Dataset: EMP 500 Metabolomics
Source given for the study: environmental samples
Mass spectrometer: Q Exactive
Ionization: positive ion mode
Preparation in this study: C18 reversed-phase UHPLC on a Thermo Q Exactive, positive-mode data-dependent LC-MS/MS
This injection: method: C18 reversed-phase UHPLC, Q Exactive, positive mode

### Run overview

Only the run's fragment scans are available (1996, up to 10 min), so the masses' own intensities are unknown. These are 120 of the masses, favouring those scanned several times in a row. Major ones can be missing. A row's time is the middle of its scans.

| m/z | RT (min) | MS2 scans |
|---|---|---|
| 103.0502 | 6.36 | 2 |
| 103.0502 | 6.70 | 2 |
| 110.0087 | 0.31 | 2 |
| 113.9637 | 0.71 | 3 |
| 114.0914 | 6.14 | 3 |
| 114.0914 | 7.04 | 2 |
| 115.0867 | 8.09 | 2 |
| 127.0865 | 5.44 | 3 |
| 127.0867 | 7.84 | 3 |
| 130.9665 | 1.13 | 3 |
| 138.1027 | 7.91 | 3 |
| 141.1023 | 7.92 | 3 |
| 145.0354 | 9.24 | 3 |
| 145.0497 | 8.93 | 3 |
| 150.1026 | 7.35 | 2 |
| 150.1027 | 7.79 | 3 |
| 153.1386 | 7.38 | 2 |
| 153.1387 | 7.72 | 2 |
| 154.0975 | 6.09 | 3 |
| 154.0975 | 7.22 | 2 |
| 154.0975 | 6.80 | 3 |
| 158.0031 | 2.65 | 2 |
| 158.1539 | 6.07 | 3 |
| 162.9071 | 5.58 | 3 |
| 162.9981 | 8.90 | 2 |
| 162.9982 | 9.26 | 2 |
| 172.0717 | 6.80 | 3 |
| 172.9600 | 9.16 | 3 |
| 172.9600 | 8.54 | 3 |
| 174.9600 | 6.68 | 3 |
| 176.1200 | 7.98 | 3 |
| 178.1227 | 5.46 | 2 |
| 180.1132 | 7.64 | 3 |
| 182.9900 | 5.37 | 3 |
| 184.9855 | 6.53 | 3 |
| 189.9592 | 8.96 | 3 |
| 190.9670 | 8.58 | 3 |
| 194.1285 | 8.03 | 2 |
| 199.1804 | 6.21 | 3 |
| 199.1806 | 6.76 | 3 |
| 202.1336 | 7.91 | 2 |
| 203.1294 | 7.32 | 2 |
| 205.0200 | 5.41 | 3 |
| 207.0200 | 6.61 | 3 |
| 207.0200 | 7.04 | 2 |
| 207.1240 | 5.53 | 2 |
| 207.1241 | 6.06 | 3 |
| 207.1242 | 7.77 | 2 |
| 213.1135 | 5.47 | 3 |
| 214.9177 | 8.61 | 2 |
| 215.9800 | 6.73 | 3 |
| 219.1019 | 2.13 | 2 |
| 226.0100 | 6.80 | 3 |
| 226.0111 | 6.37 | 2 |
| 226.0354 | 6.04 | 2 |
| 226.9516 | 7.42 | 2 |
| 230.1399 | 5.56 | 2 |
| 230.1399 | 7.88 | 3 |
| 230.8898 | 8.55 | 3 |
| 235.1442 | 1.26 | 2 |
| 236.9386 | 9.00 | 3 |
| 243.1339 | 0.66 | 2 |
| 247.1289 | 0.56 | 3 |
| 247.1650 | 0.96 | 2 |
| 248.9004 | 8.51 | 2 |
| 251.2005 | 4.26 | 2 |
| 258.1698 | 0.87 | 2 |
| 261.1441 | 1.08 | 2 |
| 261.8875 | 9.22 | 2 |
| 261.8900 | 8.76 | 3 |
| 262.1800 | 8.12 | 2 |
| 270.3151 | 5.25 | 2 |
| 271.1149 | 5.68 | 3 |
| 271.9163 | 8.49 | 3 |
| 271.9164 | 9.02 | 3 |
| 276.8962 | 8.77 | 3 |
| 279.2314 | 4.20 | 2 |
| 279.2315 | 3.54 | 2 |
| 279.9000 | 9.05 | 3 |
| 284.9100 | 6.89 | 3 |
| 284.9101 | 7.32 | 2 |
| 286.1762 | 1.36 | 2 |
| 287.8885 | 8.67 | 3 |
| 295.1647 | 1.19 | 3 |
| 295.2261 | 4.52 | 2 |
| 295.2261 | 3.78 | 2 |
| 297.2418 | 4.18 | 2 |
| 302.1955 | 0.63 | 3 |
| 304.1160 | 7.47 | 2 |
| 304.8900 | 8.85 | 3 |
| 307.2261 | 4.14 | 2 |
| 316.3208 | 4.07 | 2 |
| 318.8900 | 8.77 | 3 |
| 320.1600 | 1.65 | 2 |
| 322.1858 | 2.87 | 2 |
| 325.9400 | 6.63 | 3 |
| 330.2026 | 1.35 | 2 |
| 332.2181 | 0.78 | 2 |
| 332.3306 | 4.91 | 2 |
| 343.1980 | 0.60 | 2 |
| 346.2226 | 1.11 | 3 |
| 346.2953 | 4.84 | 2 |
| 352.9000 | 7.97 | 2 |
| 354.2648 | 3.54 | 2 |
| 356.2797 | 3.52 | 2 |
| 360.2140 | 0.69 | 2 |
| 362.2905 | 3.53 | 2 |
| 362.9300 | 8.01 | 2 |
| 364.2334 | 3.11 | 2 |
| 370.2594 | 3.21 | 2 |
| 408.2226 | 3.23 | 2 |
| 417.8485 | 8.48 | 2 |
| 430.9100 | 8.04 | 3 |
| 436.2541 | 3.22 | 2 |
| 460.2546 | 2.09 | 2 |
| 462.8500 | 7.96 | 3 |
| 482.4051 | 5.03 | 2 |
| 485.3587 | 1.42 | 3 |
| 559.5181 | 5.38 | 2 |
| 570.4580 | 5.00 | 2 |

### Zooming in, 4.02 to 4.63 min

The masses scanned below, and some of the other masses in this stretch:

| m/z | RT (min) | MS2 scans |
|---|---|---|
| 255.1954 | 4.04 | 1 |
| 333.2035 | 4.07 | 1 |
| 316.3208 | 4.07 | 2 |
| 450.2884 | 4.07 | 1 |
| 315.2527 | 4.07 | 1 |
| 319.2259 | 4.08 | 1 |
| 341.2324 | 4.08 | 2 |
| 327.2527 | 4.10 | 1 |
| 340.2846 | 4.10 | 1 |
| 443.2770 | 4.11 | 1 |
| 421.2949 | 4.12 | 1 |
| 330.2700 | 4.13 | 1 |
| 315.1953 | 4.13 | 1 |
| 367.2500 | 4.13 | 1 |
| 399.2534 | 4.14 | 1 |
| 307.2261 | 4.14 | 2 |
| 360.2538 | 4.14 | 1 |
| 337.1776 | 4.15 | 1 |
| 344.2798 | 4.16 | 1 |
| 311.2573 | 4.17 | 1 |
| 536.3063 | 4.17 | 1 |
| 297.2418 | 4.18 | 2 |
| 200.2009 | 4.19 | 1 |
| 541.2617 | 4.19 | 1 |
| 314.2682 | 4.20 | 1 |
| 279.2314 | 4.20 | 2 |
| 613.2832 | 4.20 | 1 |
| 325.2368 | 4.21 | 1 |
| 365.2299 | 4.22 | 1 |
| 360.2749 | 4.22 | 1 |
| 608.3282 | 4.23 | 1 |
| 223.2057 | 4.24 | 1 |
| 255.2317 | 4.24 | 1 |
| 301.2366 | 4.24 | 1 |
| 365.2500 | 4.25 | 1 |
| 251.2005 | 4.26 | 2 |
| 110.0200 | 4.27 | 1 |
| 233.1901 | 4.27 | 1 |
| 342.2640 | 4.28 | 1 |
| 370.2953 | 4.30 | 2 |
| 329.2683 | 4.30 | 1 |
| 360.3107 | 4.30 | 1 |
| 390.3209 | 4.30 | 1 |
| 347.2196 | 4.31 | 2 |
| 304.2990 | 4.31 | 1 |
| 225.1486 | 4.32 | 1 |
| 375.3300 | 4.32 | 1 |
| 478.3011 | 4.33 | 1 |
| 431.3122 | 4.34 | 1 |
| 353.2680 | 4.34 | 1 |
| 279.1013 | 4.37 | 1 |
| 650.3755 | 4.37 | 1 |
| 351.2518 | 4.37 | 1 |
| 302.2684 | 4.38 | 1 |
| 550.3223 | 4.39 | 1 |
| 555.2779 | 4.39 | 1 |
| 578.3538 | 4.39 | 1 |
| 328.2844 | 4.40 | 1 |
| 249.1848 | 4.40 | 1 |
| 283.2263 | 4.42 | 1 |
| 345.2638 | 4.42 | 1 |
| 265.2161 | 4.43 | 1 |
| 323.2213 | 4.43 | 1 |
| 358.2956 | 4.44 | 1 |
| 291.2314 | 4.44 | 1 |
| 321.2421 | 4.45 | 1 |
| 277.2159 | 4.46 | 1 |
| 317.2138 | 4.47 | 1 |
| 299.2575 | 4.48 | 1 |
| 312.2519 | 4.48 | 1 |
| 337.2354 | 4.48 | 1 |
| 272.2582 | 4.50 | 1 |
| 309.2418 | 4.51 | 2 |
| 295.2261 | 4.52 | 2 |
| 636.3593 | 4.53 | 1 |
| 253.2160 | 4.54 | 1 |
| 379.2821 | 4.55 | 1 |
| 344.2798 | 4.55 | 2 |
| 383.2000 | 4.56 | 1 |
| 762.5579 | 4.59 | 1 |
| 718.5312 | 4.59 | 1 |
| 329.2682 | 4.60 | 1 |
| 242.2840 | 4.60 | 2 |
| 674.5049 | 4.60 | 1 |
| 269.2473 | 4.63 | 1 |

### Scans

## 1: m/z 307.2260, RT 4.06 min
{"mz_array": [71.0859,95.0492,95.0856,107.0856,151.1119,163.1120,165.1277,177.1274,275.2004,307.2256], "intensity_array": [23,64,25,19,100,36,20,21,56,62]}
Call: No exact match. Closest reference: FA 18:3;O2 ([M+H-H2O]+ 293.2111), shifted by +14.0157 (+CH2). That gives C19H31O3+. Likely change: one more CH2 (methylated form or homolog). The link is tentative.
Fragment ions: 307.2256 = C19H31O3+ precursor | 275.2004 = C18H27O2+ (loss of CH4O) | 177.1274 = C12H17O+ | 165.1277 = C11H17O+ | 163.1120 = C11H15O+ | 151.1119 = C10H15O+ | 107.0856 = C8H11+ | 95.0856 = C7H11+ | 95.0492 = C6H7O+ | 71.0859 = C5H11+

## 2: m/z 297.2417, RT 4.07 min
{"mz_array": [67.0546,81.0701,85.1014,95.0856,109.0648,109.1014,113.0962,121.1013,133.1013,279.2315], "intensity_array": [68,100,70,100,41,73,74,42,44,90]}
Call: The ion is C18H33O3+. Estimated probability 1.00.
Fragment ions: 279.2315 = C18H31O2+ (loss of H2O) | 133.1013 = C10H13+ | 121.1013 = C9H13+ | 113.0962 = C7H13O+ | 109.1014 = C8H13+ | 109.0648 = C7H9O+ | 95.0856 = C7H11+ | 85.1014 = C6H13+ | 81.0701 = C6H9+ | 67.0546 = C5H7+

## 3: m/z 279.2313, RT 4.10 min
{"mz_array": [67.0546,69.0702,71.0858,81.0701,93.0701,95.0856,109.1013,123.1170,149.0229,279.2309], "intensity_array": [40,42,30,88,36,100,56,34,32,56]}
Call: The ion is C18H31O2+. Estimated probability 1.00. Likely class: Fatty Acyls.
Fragment ions: 279.2309 = C18H31O2+ precursor | 123.1170 = C9H15+ | 109.1013 = C8H13+ | 95.0856 = C7H11+ | 93.0701 = C7H9+ | 81.0701 = C6H9+ | 71.0858 = C5H11+ | 69.0702 = C5H9+ | 67.0546 = C5H7+

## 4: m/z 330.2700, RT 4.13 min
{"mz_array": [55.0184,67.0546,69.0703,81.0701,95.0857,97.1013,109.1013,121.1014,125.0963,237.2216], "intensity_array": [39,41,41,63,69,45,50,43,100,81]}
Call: Low-mass fragments fit 121.1014 C9H13+, 109.1013 C8H13+, 97.1013 C7H13+, 95.0857 C7H11+, 81.0701 C6H9+, 69.0703 C5H9+, 67.0546 C5H7+, 55.0184 C3H3O+.

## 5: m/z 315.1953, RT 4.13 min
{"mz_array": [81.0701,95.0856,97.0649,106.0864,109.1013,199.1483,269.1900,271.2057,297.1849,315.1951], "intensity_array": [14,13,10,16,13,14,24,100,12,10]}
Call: The ion is C20H27O3+. Estimated probability 0.99.
Fragment ions: 315.1951 = C20H27O3+ precursor | 297.1849 = C20H25O2+ (loss of H2O) | 271.2057 = C19H27O+ (loss of CO2) | 269.1900 = C19H25O+ (loss of CH2O2) | 199.1483 = C15H19+ | 109.1013 = C8H13+ | 97.0649 = C6H9O+ | 95.0856 = C7H11+ | 81.0701 = C6H9+

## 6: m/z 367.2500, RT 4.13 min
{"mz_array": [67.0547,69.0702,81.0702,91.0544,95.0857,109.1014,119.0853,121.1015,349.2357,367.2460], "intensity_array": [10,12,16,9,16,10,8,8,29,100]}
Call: Level 3: C21H34O5 | [M+H]+ | Isomuronic acid or isomer | CC(=O)CCCCCCCCCCCCCC1OC(=O)C(C)=C1C(=O)O Branching and double-bond position are not determined by this spectrum. (Organoheterocyclic compounds > Dihydrofurans).
Fragment ions: 367.2460 = C21H35O5+ precursor | 349.2357 = C21H33O4+ (loss of H2O) | 121.1015 = C9H13+ | 119.0853 = C9H11+ | 109.1014 = C8H13+ | 95.0857 = C7H11+ | 91.0544 = C7H7+ | 81.0702 = C6H9+ | 69.0702 = C5H9+ | 67.0547 = C5H7+

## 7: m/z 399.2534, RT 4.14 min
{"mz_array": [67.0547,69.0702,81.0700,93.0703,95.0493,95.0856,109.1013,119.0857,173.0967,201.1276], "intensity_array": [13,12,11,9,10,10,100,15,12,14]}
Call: C25H35O4+; most likely C25H34O4 as [M+H]+. No structure assigned. Estimated probability 0.91. Likely class: Prenol lipids.
Fragment ions: 201.1276 = C14H17O+ | 173.0967 = C12H13O+ | 119.0857 = C9H11+ | 109.1013 = C8H13+ | 95.0856 = C7H11+ | 95.0493 = C6H7O+ | 93.0703 = C7H9+ | 81.0700 = C6H9+ | 69.0702 = C5H9+ | 67.0547 = C5H7+

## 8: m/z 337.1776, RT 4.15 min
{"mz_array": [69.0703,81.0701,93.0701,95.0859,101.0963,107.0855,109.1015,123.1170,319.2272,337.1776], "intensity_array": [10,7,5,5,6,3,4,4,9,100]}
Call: Tentatively 4-Oxoretinoic acid, CC(C=CC1=C(C)C(=O)CCC1(C)C)=CC=CC(C)=CC(=O)O (C20H26O3, [M+Na]+). Estimated probability 0.63.
Possible structures for C20H26O3 [M+Na]+ (probability): 63% 4-Oxoretinoic acid, CC(C=CC1=C(C)C(=O)CCC1(C)C)=CC=CC(C)=CC(=O)O | 4% 19-Oxo-all-trans-retinoic acid, CC(C=CC=C(C=O)C=CC1=C(C)CCCC1(C)C)=CC(=O)O | 33% none of these
Fragment ions: 337.1776 = C20H26NaO3+ precursor | 123.1170 = C9H15+ | 109.1015 = C8H13+ | 107.0855 = C8H11+ | 101.0963 = C6H13O+ | 95.0859 = C7H11+ | 93.0701 = C7H9+ | 81.0701 = C6H9+ | 69.0703 = C5H9+

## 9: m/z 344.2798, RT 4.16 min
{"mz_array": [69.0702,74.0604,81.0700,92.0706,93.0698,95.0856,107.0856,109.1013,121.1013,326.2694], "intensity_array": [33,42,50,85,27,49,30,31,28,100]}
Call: The ion is C19H38NO4+. Estimated probability 0.99.
Fragment ions: 326.2694 = C19H36NO3+ (loss of H2O) | 121.1013 = C9H13+ | 109.1013 = C8H13+ | 107.0856 = C8H11+ | 95.0856 = C7H11+ | 93.0698 = C7H9+ | 92.0706 = C3H10NO2+ | 81.0700 = C6H9+ | 74.0604 = C3H8NO+ | 69.0702 = C5H9+

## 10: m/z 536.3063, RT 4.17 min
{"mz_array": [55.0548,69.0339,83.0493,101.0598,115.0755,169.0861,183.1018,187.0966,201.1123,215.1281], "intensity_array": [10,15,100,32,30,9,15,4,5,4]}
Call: C25H46NO11+; most likely C25H42O11 as [M+NH4]+. No structure assigned. Estimated probability 0.97. Likely class: Carboxylic acids and derivatives.
Fragment ions: 215.1281 = C11H19O4+ | 201.1123 = C10H17O4+ | 187.0966 = C9H15O4+ | 183.1018 = C10H15O3+ | 169.0861 = C9H13O3+ | 115.0755 = C6H11O2+ | 101.0598 = C5H9O2+ | 83.0493 = C5H7O+ | 69.0339 = C4H5O+ | 55.0548 = C4H7+

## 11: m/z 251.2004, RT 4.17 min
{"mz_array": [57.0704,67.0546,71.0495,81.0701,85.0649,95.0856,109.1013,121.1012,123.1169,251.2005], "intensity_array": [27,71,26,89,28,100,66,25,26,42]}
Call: The ion is C16H27O2+. Estimated probability 1.00. Likely class: Fatty Acyls.
Fragment ions: 251.2005 = C16H27O2+ precursor | 123.1169 = C9H15+ | 121.1012 = C9H13+ | 109.1013 = C8H13+ | 95.0856 = C7H11+ | 85.0649 = C5H9O+ | 81.0701 = C6H9+ | 71.0495 = C4H7O+ | 67.0546 = C5H7+ | 57.0704 = C4H9+

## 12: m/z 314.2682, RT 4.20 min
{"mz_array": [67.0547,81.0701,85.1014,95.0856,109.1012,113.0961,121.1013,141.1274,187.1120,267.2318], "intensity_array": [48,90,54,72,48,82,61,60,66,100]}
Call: The ion is C18H36NO3+. Estimated probability 1.00.
Fragment ions: 267.2318 = C17H31O2+ (loss of CH5NO) | 141.1274 = C9H17O+ | 121.1013 = C9H13+ | 113.0961 = C7H13O+ | 109.1012 = C8H13+ | 95.0856 = C7H11+ | 85.1014 = C6H13+ | 81.0701 = C6H9+ | 67.0547 = C5H7+

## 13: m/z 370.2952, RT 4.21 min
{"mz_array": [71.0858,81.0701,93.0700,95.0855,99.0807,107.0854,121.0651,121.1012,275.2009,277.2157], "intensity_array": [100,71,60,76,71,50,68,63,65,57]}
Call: The ion is C21H40NO4+. Estimated probability 1.00.
Fragment ions: 277.2157 = C18H29O2+ | 275.2009 = C18H27O2+ | 121.1012 = C9H13+ | 121.0651 = C8H9O+ | 107.0854 = C8H11+ | 99.0807 = C6H11O+ | 95.0855 = C7H11+ | 93.0700 = C7H9+ | 81.0701 = C6H9+ | 71.0858 = C5H11+

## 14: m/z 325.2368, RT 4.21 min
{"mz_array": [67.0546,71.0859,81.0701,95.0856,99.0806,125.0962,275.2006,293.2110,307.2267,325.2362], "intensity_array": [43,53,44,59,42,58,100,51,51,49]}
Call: The ion is C19H33O4+. Estimated probability 1.00.
Fragment ions: 325.2362 = C19H33O4+ precursor | 307.2267 = C19H31O3+ (loss of H2O) | 293.2110 = C18H29O3+ (loss of CH4O) | 275.2006 = C18H27O2+ | 125.0962 = C8H13O+ | 99.0806 = C6H11O+ | 95.0856 = C7H11+ | 81.0701 = C6H9+ | 71.0859 = C5H11+ | 67.0546 = C5H7+

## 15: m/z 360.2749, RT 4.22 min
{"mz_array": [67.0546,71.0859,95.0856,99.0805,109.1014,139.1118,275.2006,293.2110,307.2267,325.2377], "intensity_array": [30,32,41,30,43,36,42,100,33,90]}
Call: C19H38NO5+; most likely C19H34O5 as [M+NH4]+. No structure assigned. Estimated probability 0.97.
Fragment ions: 325.2377 = C19H33O4+ (loss of H2O + NH3) | 307.2267 = C19H31O3+ (loss of 2 H2O + NH3) | 293.2110 = C18H29O3+ | 275.2006 = C18H27O2+ | 139.1118 = C9H15O+ | 109.1014 = C8H13+ | 99.0805 = C6H11O+ | 95.0856 = C7H11+ | 71.0859 = C5H11+ | 67.0546 = C5H7+

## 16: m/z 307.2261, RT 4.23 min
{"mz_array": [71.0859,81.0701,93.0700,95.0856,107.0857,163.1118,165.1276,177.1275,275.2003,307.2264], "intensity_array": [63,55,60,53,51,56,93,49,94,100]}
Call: Elutes with scan 15, and the two masses fit one molecule, C19H34O5, as [M+NH4]+ there and [M+H-2H2O]+ here. The ion is then C19H31O3+.
Fragment ions: 307.2264 = C19H31O3+ precursor | 275.2003 = C18H27O2+ (loss of CH4O) | 177.1275 = C12H17O+ | 165.1276 = C11H17O+ | 163.1118 = C11H15O+ | 107.0857 = C8H11+ | 95.0856 = C7H11+ | 93.0700 = C7H9+ | 81.0701 = C6H9+

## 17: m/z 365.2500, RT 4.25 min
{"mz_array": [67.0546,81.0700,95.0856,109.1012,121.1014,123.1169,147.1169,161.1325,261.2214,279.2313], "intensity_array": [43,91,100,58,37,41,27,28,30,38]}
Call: Low-mass fragments fit 161.1325 C12H17+, 147.1169 C11H15+, 123.1169 C9H15+, 121.1014 C9H13+, 109.1012 C8H13+, 95.0856 C7H11+, 81.0700 C6H9+, 67.0546 C5H7+.

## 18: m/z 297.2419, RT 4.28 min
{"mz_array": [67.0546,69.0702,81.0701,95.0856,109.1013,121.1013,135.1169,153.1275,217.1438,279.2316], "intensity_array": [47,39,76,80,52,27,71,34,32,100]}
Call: The ion is C18H33O3+. Estimated probability 1.00.
Fragment ions: 279.2316 = C18H31O2+ (loss of H2O) | 153.1275 = C10H17O+ | 135.1169 = C10H15+ | 121.1013 = C9H13+ | 109.1013 = C8H13+ | 95.0856 = C7H11+ | 81.0701 = C6H9+ | 69.0702 = C5H9+ | 67.0546 = C5H7+

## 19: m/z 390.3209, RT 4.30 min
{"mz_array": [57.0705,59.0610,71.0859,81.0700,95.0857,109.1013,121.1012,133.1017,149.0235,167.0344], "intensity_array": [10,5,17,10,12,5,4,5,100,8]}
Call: The ion is C21H44NO5+. This scan alone may not settle the call.

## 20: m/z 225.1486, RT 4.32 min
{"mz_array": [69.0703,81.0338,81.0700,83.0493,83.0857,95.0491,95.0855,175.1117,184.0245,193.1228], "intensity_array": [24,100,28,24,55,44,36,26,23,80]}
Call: C13H21O3+; most likely C13H20O3 as [M+H]+. No structure assigned. Estimated probability 0.95.
Possible structures for C13H20O3 [M+H]+ (probability): 18% methyl 8-(furan-2-yl)octanoate, COC(=O)CCCCCCCc1ccco1 | 82% none of these
Fragment ions: 193.1228 = C12H17O2+ (loss of CH4O) | 175.1117 = C12H15O+ | 95.0855 = C7H11+ | 95.0491 = C6H7O+ | 83.0857 = C6H11+ | 83.0493 = C5H7O+ | 81.0700 = C6H9+ | 81.0338 = C5H5O+ | 69.0703 = C5H9+

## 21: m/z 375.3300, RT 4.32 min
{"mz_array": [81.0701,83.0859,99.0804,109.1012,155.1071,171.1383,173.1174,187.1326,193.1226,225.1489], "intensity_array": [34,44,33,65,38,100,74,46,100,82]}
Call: Low-mass fragments fit 155.1071 C9H15O2+, 109.1012 C8H13+, 83.0859 C6H11+, 81.0701 C6H9+.

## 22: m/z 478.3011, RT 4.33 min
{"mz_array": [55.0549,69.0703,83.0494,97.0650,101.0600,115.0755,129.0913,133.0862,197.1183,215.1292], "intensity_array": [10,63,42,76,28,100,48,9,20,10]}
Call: C23H44NO9+; most likely C23H40O9 as [M+NH4]+. No structure assigned. Estimated probability 0.98. Likely class: Carboxylic acids and derivatives.
Fragment ions: 215.1292 = C11H19O4+ | 197.1183 = C11H17O3+ | 133.0862 = C6H13O3+ | 129.0913 = C7H13O2+ | 115.0755 = C6H11O2+ | 101.0600 = C5H9O2+ | 97.0650 = C6H9O+ | 83.0494 = C5H7O+ | 69.0703 = C5H9+ | 55.0549 = C4H7+

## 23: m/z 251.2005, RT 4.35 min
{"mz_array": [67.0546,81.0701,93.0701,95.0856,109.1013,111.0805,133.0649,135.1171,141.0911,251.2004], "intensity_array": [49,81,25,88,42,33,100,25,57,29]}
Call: The ion is C16H27O2+. Estimated probability 1.00.
Fragment ions: 251.2004 = C16H27O2+ precursor | 141.0911 = C8H13O2+ | 135.1171 = C10H15+ | 133.0649 = C9H9O+ | 111.0805 = C7H11O+ | 109.1013 = C8H13+ | 95.0856 = C7H11+ | 93.0701 = C7H9+ | 81.0701 = C6H9+ | 67.0546 = C5H7+

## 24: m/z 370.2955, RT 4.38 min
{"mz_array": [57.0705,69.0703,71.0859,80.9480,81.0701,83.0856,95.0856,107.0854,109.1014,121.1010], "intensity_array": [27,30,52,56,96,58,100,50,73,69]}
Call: C21H40NO4+; most likely C21H36O4 as [M+NH4]+. No structure assigned. Estimated probability 0.92.
Fragment ions: 121.1010 = C9H13+ | 109.1014 = C8H13+ | 107.0854 = C8H11+ | 95.0856 = C7H11+ | 83.0856 = C6H11+ | 81.0701 = C6H9+ | 71.0859 = C5H11+ | 69.0703 = C5H9+ | 57.0705 = C4H9+

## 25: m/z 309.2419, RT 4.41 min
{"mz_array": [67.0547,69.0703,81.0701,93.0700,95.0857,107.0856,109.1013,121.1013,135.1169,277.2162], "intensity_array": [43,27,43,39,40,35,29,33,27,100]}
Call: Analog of FA 18:3;O; mass difference +14.0157, +CH2. So [M+H]+ of C19H32O3. Most simply one more CH2 (methylated form or homolog), position undetermined. The scaffold is a hypothesis.
Fragment ions: 277.2162 = C18H29O2+ (loss of CH4O) | 135.1169 = C10H15+ | 121.1013 = C9H13+ | 109.1013 = C8H13+ | 107.0856 = C8H11+ | 95.0857 = C7H11+ | 93.0700 = C7H9+ | 81.0701 = C6H9+ | 69.0703 = C5H9+ | 67.0547 = C5H7+

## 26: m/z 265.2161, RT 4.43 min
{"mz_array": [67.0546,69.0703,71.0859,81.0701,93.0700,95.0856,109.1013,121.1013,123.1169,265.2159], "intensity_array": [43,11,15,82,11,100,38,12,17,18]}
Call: The ion is C17H29O2+. Estimated probability 1.00. Likely class: Fatty Acyls.
Fragment ions: 265.2159 = C17H29O2+ precursor | 123.1169 = C9H15+ | 121.1013 = C9H13+ | 109.1013 = C8H13+ | 95.0856 = C7H11+ | 93.0700 = C7H9+ | 81.0701 = C6H9+ | 71.0859 = C5H11+ | 69.0703 = C5H9+ | 67.0546 = C5H7+

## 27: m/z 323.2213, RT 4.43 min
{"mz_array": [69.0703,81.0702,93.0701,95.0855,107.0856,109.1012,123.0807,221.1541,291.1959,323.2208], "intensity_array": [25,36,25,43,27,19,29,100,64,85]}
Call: The ion is C19H31O4+. Estimated probability 0.99.
Fragment ions: 323.2208 = C19H31O4+ precursor | 291.1959 = C18H27O3+ (loss of CH4O) | 221.1541 = C14H21O2+ | 123.0807 = C8H11O+ | 109.1012 = C8H13+ | 107.0856 = C8H11+ | 95.0855 = C7H11+ | 93.0701 = C7H9+ | 81.0702 = C6H9+ | 69.0703 = C5H9+

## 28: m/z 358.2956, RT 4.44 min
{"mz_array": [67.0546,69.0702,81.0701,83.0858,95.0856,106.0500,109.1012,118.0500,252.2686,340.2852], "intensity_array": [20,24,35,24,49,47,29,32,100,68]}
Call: The ion is C20H40NO4+. Estimated probability 1.00.
Fragment ions: 340.2852 = C20H38NO3+ (loss of H2O) | 252.2686 = C17H34N+ | 118.0500 = C4H8NO3+ | 109.1012 = C8H13+ | 106.0500 = C3H8NO3+ | 95.0856 = C7H11+ | 83.0858 = C6H11+ | 81.0701 = C6H9+ | 69.0702 = C5H9+ | 67.0546 = C5H7+

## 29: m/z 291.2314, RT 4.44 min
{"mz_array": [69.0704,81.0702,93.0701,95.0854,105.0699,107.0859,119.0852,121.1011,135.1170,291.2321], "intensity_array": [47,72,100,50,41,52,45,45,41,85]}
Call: Elutes with scan 25, and the two masses fit one molecule, C19H32O3, as [M+H]+ there and [M+H-H2O]+ here. The ion is then C19H31O2+.
Fragment ions: 291.2321 = C19H31O2+ precursor | 135.1170 = C10H15+ | 121.1011 = C9H13+ | 119.0852 = C9H11+ | 107.0859 = C8H11+ | 105.0699 = C8H9+ | 95.0854 = C7H11+ | 93.0701 = C7H9+ | 81.0702 = C6H9+ | 69.0704 = C5H9+

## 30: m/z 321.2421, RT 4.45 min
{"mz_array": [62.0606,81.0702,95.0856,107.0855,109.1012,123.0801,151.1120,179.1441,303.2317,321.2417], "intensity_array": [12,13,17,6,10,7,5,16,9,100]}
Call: The ion is C20H33O3+. Estimated probability 1.00.
Fragment ions: 321.2417 = C20H33O3+ precursor | 303.2317 = C20H31O2+ (loss of H2O) | 179.1441 = C12H19O+ | 151.1120 = C10H15O+ | 123.0801 = C8H11O+ | 109.1012 = C8H13+ | 107.0855 = C8H11+ | 95.0856 = C7H11+ | 81.0702 = C6H9+

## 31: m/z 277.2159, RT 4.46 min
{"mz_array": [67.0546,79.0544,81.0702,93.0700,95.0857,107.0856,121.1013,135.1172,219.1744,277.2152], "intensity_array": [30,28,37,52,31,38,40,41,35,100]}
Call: The ion is C18H29O2+. Estimated probability 1.00.
Fragment ions: 277.2152 = C18H29O2+ precursor | 219.1744 = C15H23O+ (loss of C3H6O) | 135.1172 = C10H15+ | 121.1013 = C9H13+ | 107.0856 = C8H11+ | 95.0857 = C7H11+ | 93.0700 = C7H9+ | 81.0702 = C6H9+ | 79.0544 = C6H7+ | 67.0546 = C5H7+

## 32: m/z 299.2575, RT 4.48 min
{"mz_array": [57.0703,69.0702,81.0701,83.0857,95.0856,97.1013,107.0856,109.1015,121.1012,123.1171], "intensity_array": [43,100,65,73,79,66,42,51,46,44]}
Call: The ion is C18H35O3+. Estimated probability 1.00.
Fragment ions: 123.1171 = C9H15+ | 121.1012 = C9H13+ | 109.1015 = C8H13+ | 107.0856 = C8H11+ | 97.1013 = C7H13+ | 95.0856 = C7H11+ | 83.0857 = C6H11+ | 81.0701 = C6H9+ | 69.0702 = C5H9+ | 57.0703 = C4H9+

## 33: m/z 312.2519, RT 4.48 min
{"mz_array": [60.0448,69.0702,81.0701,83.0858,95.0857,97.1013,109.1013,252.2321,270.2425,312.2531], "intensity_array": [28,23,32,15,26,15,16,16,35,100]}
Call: The ion is C18H34NO3+. Estimated probability 0.99.
Fragment ions: 312.2531 = C18H34NO3+ precursor | 270.2425 = C16H32NO2+ (loss of C2H2O) | 252.2321 = C16H30NO+ (loss of C2H4O2) | 109.1013 = C8H13+ | 97.1013 = C7H13+ | 95.0857 = C7H11+ | 83.0858 = C6H11+ | 81.0701 = C6H9+ | 69.0702 = C5H9+ | 60.0448 = C2H6NO+

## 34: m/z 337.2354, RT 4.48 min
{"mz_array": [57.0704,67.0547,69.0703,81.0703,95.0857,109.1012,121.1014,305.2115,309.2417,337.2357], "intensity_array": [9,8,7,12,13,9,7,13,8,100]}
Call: Best ion formula, uncertain: C20H33O4+. Estimated probability 0.83.
Fragment ions: 337.2357 = C20H33O4+ precursor | 309.2417 = C19H33O3+ (loss of CO) | 305.2115 = C19H29O3+ (loss of CH4O) | 121.1014 = C9H13+ | 109.1012 = C8H13+ | 95.0857 = C7H11+ | 81.0703 = C6H9+ | 69.0703 = C5H9+ | 67.0547 = C5H7+ | 57.0704 = C4H9+

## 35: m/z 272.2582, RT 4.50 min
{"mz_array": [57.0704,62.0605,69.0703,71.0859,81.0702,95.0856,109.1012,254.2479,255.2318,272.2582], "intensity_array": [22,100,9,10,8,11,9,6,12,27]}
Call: Level 3: NAE 14:0 | C16H33NO2 | [M+H]+.
Fragment ions: 272.2582 = C16H34NO2+ precursor | 255.2318 = C16H31O2+ (loss of NH3) | 254.2479 = C16H32NO+ (loss of H2O) | 109.1012 = C8H13+ | 95.0856 = C7H11+ | 81.0702 = C6H9+ | 71.0859 = C5H11+ | 69.0703 = C5H9+ | 62.0605 = C2H8NO+ | 57.0704 = C4H9+

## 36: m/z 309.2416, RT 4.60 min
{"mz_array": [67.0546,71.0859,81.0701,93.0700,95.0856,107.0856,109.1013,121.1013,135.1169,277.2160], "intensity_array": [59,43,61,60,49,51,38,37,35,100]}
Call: The ion is C19H33O3+. Estimated probability 1.00. Likely class: Fatty Acyls.
Fragment ions: 277.2160 = C18H29O2+ (loss of CH4O) | 135.1169 = C10H15+ | 121.1013 = C9H13+ | 109.1013 = C8H13+ | 107.0856 = C8H11+ | 95.0856 = C7H11+ | 93.0700 = C7H9+ | 81.0701 = C6H9+ | 71.0859 = C5H11+ | 67.0546 = C5H7+

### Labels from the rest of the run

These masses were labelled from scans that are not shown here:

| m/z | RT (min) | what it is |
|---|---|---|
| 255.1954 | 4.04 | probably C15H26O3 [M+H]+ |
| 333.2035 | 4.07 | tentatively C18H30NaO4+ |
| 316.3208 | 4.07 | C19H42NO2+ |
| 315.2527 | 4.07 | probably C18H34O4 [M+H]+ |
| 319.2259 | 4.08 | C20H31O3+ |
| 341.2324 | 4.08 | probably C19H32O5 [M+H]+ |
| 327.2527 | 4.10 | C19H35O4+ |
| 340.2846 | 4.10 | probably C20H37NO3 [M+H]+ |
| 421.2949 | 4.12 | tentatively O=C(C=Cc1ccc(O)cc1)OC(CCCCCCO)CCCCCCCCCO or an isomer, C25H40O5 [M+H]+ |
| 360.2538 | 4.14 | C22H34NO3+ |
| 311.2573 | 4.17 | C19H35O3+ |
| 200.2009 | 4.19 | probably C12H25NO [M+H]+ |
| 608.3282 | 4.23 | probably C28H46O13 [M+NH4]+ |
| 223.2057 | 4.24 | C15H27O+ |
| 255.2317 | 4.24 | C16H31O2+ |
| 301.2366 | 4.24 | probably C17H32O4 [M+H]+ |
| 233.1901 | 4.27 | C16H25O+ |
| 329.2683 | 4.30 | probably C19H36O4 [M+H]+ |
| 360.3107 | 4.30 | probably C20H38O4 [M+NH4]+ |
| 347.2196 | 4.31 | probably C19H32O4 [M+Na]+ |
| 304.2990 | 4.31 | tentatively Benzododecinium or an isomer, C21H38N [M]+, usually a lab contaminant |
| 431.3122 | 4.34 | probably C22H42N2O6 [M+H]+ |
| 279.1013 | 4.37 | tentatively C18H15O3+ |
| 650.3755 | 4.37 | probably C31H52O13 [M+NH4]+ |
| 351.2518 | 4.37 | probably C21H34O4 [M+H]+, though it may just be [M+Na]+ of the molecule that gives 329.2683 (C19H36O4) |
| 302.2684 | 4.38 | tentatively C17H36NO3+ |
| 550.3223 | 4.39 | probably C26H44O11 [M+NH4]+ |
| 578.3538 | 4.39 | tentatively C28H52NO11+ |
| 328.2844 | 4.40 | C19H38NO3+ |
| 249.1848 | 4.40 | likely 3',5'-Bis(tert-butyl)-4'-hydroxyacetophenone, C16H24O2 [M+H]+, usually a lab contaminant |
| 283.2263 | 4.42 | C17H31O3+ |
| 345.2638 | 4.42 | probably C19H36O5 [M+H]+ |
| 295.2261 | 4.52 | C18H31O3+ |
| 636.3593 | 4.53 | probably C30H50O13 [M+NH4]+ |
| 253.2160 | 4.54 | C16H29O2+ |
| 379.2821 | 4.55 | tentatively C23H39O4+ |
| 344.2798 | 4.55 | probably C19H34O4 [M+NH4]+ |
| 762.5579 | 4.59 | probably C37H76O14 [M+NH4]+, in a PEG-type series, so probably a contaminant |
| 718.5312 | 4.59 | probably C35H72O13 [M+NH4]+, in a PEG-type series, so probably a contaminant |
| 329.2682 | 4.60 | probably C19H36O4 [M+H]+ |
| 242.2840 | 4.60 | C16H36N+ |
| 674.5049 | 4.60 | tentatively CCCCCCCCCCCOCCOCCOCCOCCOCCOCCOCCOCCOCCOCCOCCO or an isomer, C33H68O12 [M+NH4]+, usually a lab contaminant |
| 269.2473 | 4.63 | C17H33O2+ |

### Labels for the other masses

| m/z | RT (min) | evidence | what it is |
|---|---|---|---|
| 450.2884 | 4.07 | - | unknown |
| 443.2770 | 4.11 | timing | probably [M+Na]+ of the molecule that gives 421.2949 (tentatively O=C(C=Cc1ccc(O)cc1)OC(CCCCCCO)CCCCCCCCCO or an isomer) |
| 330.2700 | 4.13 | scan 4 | unknown |
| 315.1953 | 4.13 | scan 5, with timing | probably [M+H]+ of the molecule that gives 337.1776 (tentatively 4-Oxoretinoic acid) |
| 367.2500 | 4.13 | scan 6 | tentatively Isomuronic acid or an isomer, C21H34O5 [M+H]+ |
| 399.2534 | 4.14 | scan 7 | probably C25H34O4 [M+H]+ |
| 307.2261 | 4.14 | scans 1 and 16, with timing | probably [M+H-2H2O]+ of the molecule that gives 360.2749 (C19H34O5) |
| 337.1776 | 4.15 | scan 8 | tentatively 4-Oxoretinoic acid, C20H26O3 [M+Na]+ |
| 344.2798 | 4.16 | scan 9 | C19H38NO4+ |
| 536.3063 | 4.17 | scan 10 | probably C25H42O11 [M+NH4]+ |
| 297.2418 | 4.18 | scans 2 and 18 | C18H33O3+ |
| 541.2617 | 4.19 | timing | probably [M+Na]+ of the molecule that gives 536.3063 (C25H42O11) |
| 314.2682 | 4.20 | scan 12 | C18H36NO3+ |
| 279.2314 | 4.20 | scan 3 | C18H31O2+ |
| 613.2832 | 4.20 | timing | probably [M+Na]+ of the molecule that gives 608.3282 (C28H46O13) |
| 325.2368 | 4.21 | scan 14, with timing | probably [M+H-H2O]+ of the molecule that gives 360.2749 (C19H34O5) |
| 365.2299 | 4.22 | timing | probably [M+Na]+ of the molecule that gives 360.2749 (C19H34O5) |
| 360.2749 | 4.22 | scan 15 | probably C19H34O5 [M+NH4]+ |
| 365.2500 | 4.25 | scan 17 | unknown |
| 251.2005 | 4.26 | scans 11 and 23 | C16H27O2+ |
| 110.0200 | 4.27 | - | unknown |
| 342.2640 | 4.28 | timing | probably [M+NH4]+ of the molecule that gives 347.2196 (C19H32O4) |
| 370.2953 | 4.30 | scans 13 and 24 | probably C21H36O4 [M+NH4]+, in a PEG-type series, so probably a contaminant |
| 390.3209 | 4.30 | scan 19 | probably C21H44NO5+ |
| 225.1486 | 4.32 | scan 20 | probably C13H20O3 [M+H]+ |
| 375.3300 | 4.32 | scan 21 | unknown |
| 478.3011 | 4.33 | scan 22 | probably C23H40O9 [M+NH4]+ |
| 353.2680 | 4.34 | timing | probably [M+H]+ of the molecule that gives 370.2953 (C21H36O4), in a PEG-type series, so probably a contaminant |
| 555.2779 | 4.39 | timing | probably [M+Na]+ of the molecule that gives 550.3223 (C26H44O11) |
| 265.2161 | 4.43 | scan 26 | C17H29O2+ |
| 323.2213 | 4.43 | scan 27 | C19H31O4+ |
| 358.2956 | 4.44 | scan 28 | C20H40NO4+ |
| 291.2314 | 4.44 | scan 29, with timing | probably [M+H-H2O]+ of the molecule that gives 309.2418 (C19H32O3) |
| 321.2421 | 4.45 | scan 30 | C20H33O3+ |
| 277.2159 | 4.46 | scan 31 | C18H29O2+ |
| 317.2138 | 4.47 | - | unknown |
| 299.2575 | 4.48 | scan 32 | C18H35O3+ |
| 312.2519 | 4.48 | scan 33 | C18H34NO3+ |
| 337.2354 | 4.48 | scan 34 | tentatively C20H33O4+ |
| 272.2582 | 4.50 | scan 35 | NAE 14:0, C16H33NO2 [M+H]+ |
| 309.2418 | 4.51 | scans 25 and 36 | probably C19H32O3 [M+H]+ |
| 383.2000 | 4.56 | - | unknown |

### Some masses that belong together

- At 4.12 min, 2 masses probably come from one molecule, tentatively O=C(C=Cc1ccc(O)cc1)OC(CCCCCCO)CCCCCCCCCO or an isomer (C25H40O5): 421.2949 [M+H]+ and 443.2770 [M+Na]+.
- At 4.15 min, 2 masses probably come from one molecule, tentatively 4-Oxoretinoic acid (C20H26O3): 337.1776 [M+Na]+ and 315.1953 [M+H]+.
- At 4.17 min, 2 masses probably come from one molecule, C25H42O11: 536.3063 [M+NH4]+ and 541.2617 [M+Na]+.
- At 4.22 min, 4 masses probably come from one molecule, C19H34O5: 360.2749 [M+NH4]+, 365.2299 [M+Na]+, 325.2368 [M+H-H2O]+ and 307.2261 [M+H-2H2O]+.
- At 4.23 min, 2 masses probably come from one molecule, C28H46O13: 608.3282 [M+NH4]+ and 613.2832 [M+Na]+.
- At 4.30 min, 2 masses probably come from one molecule, C21H36O4, in a PEG-type series, so probably a contaminant: 370.2953 [M+NH4]+ and 353.2680 [M+H]+.
- At 4.31 min, 2 masses probably come from one molecule, C19H32O4: 347.2196 [M+Na]+ and 342.2640 [M+NH4]+.
- At 4.39 min, 2 masses probably come from one molecule, C26H44O11: 550.3223 [M+NH4]+ and 555.2779 [M+Na]+.
- At 4.51 min, 2 masses probably come from one molecule, C19H32O3: 309.2418 [M+H]+ and 291.2314 [M+H-H2O]+.